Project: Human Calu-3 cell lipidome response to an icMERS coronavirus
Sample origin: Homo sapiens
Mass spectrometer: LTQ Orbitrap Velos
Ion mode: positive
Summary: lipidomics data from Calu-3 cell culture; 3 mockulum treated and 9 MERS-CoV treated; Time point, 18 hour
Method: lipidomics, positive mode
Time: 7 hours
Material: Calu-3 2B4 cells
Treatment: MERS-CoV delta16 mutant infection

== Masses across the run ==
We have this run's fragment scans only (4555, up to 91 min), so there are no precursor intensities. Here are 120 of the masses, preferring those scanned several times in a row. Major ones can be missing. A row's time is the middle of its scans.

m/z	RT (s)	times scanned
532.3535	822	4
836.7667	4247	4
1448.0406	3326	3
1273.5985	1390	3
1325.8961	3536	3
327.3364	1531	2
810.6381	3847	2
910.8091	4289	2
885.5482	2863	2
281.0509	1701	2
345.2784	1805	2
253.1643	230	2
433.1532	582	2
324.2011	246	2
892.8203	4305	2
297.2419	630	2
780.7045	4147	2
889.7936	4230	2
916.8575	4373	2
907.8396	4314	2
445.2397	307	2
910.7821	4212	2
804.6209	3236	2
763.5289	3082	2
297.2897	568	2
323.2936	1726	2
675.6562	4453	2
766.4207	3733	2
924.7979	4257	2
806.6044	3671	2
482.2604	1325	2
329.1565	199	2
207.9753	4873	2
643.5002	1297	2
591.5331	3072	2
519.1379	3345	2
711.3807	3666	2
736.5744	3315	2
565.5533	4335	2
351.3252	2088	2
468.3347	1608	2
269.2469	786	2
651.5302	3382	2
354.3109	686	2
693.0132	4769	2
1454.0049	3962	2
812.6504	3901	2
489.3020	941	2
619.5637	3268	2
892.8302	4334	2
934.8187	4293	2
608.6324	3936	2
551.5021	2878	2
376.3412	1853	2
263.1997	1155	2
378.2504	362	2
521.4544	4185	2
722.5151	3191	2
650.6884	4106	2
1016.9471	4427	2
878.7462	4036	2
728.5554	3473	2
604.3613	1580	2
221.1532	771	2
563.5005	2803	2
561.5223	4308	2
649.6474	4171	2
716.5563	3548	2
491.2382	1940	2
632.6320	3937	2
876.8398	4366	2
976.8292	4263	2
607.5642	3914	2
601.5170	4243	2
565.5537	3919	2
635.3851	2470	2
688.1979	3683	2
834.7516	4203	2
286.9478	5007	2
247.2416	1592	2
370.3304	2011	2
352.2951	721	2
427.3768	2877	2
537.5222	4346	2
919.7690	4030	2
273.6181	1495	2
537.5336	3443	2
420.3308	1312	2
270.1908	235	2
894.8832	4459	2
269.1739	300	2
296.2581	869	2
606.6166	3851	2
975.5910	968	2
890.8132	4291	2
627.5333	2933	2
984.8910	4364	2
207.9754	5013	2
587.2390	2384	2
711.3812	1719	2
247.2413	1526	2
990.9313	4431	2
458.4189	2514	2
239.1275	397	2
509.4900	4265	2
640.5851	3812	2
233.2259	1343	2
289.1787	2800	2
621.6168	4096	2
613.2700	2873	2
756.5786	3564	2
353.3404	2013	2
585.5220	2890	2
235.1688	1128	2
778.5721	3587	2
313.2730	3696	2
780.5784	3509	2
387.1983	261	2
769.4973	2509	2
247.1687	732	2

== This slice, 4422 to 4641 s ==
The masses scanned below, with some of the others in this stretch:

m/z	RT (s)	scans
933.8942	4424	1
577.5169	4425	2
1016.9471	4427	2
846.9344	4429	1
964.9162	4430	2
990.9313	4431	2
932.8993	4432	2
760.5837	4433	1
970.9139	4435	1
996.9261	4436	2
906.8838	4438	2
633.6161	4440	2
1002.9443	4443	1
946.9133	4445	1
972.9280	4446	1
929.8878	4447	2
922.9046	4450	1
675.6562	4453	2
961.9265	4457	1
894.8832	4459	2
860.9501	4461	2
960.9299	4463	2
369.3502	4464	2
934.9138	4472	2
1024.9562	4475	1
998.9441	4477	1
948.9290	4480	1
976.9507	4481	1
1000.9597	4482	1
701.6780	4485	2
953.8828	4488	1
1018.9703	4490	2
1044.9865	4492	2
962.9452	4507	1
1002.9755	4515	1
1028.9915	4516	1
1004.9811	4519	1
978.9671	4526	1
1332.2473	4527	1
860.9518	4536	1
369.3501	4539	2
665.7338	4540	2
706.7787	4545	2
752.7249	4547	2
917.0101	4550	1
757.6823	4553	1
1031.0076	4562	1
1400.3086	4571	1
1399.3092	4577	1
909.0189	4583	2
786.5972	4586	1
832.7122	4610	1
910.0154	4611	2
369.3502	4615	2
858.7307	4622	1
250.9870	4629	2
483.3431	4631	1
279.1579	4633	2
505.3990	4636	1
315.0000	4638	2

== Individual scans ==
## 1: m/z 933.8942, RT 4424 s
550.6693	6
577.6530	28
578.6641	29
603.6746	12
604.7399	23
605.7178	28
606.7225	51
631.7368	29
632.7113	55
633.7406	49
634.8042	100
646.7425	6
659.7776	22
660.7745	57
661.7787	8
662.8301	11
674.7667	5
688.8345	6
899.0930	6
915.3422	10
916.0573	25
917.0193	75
Tentative composition C59H117N2O5+. This scan alone may not settle the call.

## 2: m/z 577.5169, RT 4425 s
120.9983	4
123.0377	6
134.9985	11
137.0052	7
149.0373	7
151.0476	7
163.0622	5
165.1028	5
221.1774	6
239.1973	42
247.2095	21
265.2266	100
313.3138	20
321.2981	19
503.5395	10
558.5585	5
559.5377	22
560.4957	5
Tentative composition C37H69O4+. This scan alone may not settle the call.

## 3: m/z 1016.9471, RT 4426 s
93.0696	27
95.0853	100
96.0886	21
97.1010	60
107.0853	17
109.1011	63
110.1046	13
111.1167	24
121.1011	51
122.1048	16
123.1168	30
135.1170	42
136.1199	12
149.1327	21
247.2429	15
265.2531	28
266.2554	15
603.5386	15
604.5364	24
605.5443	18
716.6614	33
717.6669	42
Tentative composition C65H124NO6+. What was isolated is the M+2 isotope of that ion. (p = 0.63)

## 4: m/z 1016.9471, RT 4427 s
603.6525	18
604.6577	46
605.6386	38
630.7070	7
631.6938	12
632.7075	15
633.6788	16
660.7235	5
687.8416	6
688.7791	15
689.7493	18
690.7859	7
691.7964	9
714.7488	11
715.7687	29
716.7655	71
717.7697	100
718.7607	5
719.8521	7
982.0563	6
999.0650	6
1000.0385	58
Tentative composition C65H124NO6+. What was isolated is the M+2 isotope of that ion. (p = 0.53)

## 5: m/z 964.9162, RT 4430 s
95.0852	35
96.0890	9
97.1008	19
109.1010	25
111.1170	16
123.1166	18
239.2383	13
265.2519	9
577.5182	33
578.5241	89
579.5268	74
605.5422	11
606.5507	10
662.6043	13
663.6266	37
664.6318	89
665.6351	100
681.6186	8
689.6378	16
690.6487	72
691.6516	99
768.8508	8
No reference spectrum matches. Formula: undetermined. Low-mass fragments fit 123.1166 C9H15+, 111.1170 C8H15+, 109.1010 C8H13+, 97.1008 C7H13+, 95.0852 C7H11+.

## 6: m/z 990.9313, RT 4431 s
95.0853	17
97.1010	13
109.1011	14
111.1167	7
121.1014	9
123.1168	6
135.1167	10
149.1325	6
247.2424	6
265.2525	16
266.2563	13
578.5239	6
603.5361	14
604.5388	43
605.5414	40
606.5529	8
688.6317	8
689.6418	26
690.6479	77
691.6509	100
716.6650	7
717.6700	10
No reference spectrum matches. Formula: undetermined. Low-mass fragments fit 135.1167 C10H15+, 121.1014 C9H13+, 109.1011 C8H13+, 97.1010 C7H13+, 95.0853 C7H11+.

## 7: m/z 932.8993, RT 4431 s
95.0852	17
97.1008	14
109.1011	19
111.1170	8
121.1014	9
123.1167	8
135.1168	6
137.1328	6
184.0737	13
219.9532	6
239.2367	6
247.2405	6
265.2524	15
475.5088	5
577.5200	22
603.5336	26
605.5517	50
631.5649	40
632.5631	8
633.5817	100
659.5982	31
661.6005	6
Tentative composition C60H118NO5+.

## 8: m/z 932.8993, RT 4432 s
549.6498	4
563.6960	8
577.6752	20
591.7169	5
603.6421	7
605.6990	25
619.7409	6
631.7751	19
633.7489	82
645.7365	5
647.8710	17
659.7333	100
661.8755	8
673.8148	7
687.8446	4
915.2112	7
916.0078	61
Composition C60H118NO5+; not identified further. This scan alone may not settle the call.

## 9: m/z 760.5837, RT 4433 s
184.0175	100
Composition C42H83NO8P+; not identified further. This scan alone may not settle the call.

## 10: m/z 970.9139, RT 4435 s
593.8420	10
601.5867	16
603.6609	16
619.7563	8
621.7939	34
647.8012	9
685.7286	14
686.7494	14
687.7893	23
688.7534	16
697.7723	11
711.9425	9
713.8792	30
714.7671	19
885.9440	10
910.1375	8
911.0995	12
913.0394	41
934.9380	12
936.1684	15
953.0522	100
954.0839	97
Tentative composition C63H120NO5+. This scan alone may not settle the call.

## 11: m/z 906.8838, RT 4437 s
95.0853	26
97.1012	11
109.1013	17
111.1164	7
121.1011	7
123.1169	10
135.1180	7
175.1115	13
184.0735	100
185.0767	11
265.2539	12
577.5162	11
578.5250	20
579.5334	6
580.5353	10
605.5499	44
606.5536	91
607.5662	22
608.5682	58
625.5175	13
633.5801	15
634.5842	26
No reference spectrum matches. Formula: undetermined. Low-mass fragments fit 123.1169 C9H15+, 111.1164 C8H15+, 109.1013 C8H13+, 97.1012 C7H13+, 95.0853 C7H11+.

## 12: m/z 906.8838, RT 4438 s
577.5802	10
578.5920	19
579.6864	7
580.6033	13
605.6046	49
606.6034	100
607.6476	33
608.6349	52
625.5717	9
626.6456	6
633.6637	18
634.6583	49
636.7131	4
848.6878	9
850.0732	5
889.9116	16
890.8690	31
Tentative composition C58H116NO5+. This scan alone may not settle the call.

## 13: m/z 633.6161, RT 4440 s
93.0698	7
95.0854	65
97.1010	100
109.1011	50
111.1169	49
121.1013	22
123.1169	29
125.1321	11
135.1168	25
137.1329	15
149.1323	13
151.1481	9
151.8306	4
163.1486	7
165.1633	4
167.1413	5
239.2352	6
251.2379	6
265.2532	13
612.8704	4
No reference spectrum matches. Formula candidates: C42H81O3+, score 0.85. The first would be C42H80O3 as [M+H]+. If C42H81O3+: fragment formulas: 97.1010 C7H13+, 95.0854 C7H11+.

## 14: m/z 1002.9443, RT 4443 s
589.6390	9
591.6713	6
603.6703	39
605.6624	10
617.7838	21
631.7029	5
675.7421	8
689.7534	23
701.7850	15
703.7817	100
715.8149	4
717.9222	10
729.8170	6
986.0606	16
Tentative composition C64H124NO6+. This scan alone may not settle the call.

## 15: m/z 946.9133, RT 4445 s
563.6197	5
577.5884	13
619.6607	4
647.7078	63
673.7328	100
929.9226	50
Tentative composition C61H120NO5+. This scan alone may not settle the call.

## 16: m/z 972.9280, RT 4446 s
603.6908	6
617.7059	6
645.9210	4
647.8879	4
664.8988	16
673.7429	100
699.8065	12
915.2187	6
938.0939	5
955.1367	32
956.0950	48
Tentative composition C63H122NO5+. This scan alone may not settle the call.

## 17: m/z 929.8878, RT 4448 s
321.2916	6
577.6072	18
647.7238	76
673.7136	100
Tentative composition C61H117O5+. This scan alone may not settle the call.

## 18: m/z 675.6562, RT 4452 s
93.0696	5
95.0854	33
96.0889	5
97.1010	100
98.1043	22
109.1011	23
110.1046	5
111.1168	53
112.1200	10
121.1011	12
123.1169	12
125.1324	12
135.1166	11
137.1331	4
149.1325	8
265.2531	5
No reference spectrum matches. Formula: undetermined. Low-mass fragments fit 121.1011 C9H13+, 111.1168 C8H15+, 109.1011 C8H13+, 97.1010 C7H13+, 95.0854 C7H11+.

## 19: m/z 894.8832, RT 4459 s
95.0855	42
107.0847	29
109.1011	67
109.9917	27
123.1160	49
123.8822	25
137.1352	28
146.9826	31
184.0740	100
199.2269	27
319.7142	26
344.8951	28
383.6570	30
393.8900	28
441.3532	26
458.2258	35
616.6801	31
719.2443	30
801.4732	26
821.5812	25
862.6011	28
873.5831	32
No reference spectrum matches. Formula: undetermined. Low-mass fragments fit 109.1011 C8H13+, 95.0855 C7H11+.

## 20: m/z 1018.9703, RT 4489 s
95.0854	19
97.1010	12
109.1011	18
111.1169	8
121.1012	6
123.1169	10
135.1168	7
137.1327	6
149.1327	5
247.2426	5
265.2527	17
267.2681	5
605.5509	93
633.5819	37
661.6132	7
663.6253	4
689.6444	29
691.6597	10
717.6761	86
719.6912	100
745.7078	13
Peaks explained: 719.6912 C47H91O4+, 605.5509 C39H73O4+. Lipid: TG 62:1 (C65H124O6, [M+NH4]+). Only the total of carbons and double bonds is known.

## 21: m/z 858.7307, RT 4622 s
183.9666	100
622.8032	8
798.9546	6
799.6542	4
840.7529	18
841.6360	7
Tentative composition C50H101NO7P+. Another ion of the same compound would help confirm this. Some main peaks are unassigned, so the spectrum may be mixed.

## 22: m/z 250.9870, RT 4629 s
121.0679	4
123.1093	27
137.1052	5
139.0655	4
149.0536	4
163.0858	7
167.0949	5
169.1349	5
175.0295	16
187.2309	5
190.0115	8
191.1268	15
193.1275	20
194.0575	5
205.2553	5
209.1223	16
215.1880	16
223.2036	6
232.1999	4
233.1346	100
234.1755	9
Likely inorganic or metal-containing ion. This scan alone may not settle the call. (p = 0.78)

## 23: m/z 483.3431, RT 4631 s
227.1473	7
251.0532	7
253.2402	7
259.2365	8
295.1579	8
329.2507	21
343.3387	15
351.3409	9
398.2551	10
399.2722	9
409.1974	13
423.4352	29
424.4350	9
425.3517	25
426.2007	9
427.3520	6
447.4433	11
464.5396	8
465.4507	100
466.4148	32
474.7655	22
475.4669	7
Tentative composition C29H48NaO4+. Another ion of the same compound would help confirm this.

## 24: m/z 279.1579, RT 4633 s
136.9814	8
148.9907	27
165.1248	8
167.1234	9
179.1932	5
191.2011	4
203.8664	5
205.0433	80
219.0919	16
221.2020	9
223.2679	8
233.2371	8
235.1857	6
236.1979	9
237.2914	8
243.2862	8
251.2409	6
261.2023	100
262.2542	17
Composition C16H23O4+; not identified further. This scan alone may not settle the call. Some main peaks are unassigned, so the spectrum may be mixed.

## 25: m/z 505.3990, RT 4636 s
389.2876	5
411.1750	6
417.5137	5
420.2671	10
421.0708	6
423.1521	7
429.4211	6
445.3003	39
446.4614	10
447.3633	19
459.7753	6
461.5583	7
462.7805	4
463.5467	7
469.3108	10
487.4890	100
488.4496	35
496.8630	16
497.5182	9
Tentative composition C30H53N2O4+. This scan alone may not settle the call. Some main peaks are unassigned, so the spectrum may be mixed.

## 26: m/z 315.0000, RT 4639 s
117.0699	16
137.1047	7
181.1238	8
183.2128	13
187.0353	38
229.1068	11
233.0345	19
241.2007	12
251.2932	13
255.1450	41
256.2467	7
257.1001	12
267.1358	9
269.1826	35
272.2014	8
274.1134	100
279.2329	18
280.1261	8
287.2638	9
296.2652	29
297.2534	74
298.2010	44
Likely inorganic or metal-containing ion. This scan alone may not settle the call. (p = 0.78)

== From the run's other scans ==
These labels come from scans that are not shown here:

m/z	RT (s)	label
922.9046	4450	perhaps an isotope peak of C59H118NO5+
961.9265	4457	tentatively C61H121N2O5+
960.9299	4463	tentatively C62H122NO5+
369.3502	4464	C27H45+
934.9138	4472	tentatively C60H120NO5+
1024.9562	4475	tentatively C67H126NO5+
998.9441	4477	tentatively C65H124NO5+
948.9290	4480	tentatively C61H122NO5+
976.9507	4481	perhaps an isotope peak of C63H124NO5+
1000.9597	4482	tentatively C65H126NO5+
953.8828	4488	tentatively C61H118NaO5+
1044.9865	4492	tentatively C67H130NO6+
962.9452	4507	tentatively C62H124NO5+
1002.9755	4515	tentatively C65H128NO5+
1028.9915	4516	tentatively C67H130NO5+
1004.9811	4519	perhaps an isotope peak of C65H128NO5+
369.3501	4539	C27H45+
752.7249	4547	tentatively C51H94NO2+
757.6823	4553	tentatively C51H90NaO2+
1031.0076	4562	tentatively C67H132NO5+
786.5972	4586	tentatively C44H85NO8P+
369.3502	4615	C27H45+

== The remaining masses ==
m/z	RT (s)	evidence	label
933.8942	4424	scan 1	tentatively C59H117N2O5+
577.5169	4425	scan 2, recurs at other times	tentatively C37H69O4+ (perhaps background, or a peak's tail)
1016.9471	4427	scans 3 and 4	perhaps an isotope peak of C65H124NO6+
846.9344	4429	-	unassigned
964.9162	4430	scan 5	unassigned
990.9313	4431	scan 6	unassigned
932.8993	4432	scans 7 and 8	tentatively C60H118NO5+
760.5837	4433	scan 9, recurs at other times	probably C42H83NO8P+ (perhaps background, or a peak's tail)
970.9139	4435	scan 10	tentatively C63H120NO5+
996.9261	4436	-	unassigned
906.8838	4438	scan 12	tentatively C58H116NO5+
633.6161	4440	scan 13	unassigned
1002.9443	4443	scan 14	tentatively C64H124NO6+
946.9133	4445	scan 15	tentatively C61H120NO5+
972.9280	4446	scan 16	tentatively C63H122NO5+
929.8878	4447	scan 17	tentatively C61H117O5+
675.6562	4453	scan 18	unassigned
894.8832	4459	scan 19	unassigned
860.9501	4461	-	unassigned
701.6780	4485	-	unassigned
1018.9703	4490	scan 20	TG 62:1, C65H124O6 [M+NH4]+
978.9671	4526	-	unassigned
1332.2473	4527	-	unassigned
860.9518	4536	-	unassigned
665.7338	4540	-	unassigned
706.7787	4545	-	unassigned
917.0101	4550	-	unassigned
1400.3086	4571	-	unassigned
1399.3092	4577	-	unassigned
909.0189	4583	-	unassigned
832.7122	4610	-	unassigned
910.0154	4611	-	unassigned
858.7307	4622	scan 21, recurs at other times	tentatively C50H101NO7P+ (the spectrum may be mixed) (perhaps background, or a peak's tail)
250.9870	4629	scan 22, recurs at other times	probably an inorganic or metal-containing ion (perhaps background, or a peak's tail)
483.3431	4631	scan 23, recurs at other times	tentatively C29H48NaO4+ (perhaps background, or a peak's tail)
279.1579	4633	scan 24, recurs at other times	probably C16H23O4+ (the spectrum may be mixed) (perhaps background, or a peak's tail)
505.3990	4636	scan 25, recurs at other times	tentatively C30H53N2O4+ (the spectrum may be mixed) (perhaps background, or a peak's tail)
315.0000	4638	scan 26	probably an inorganic or metal-containing ion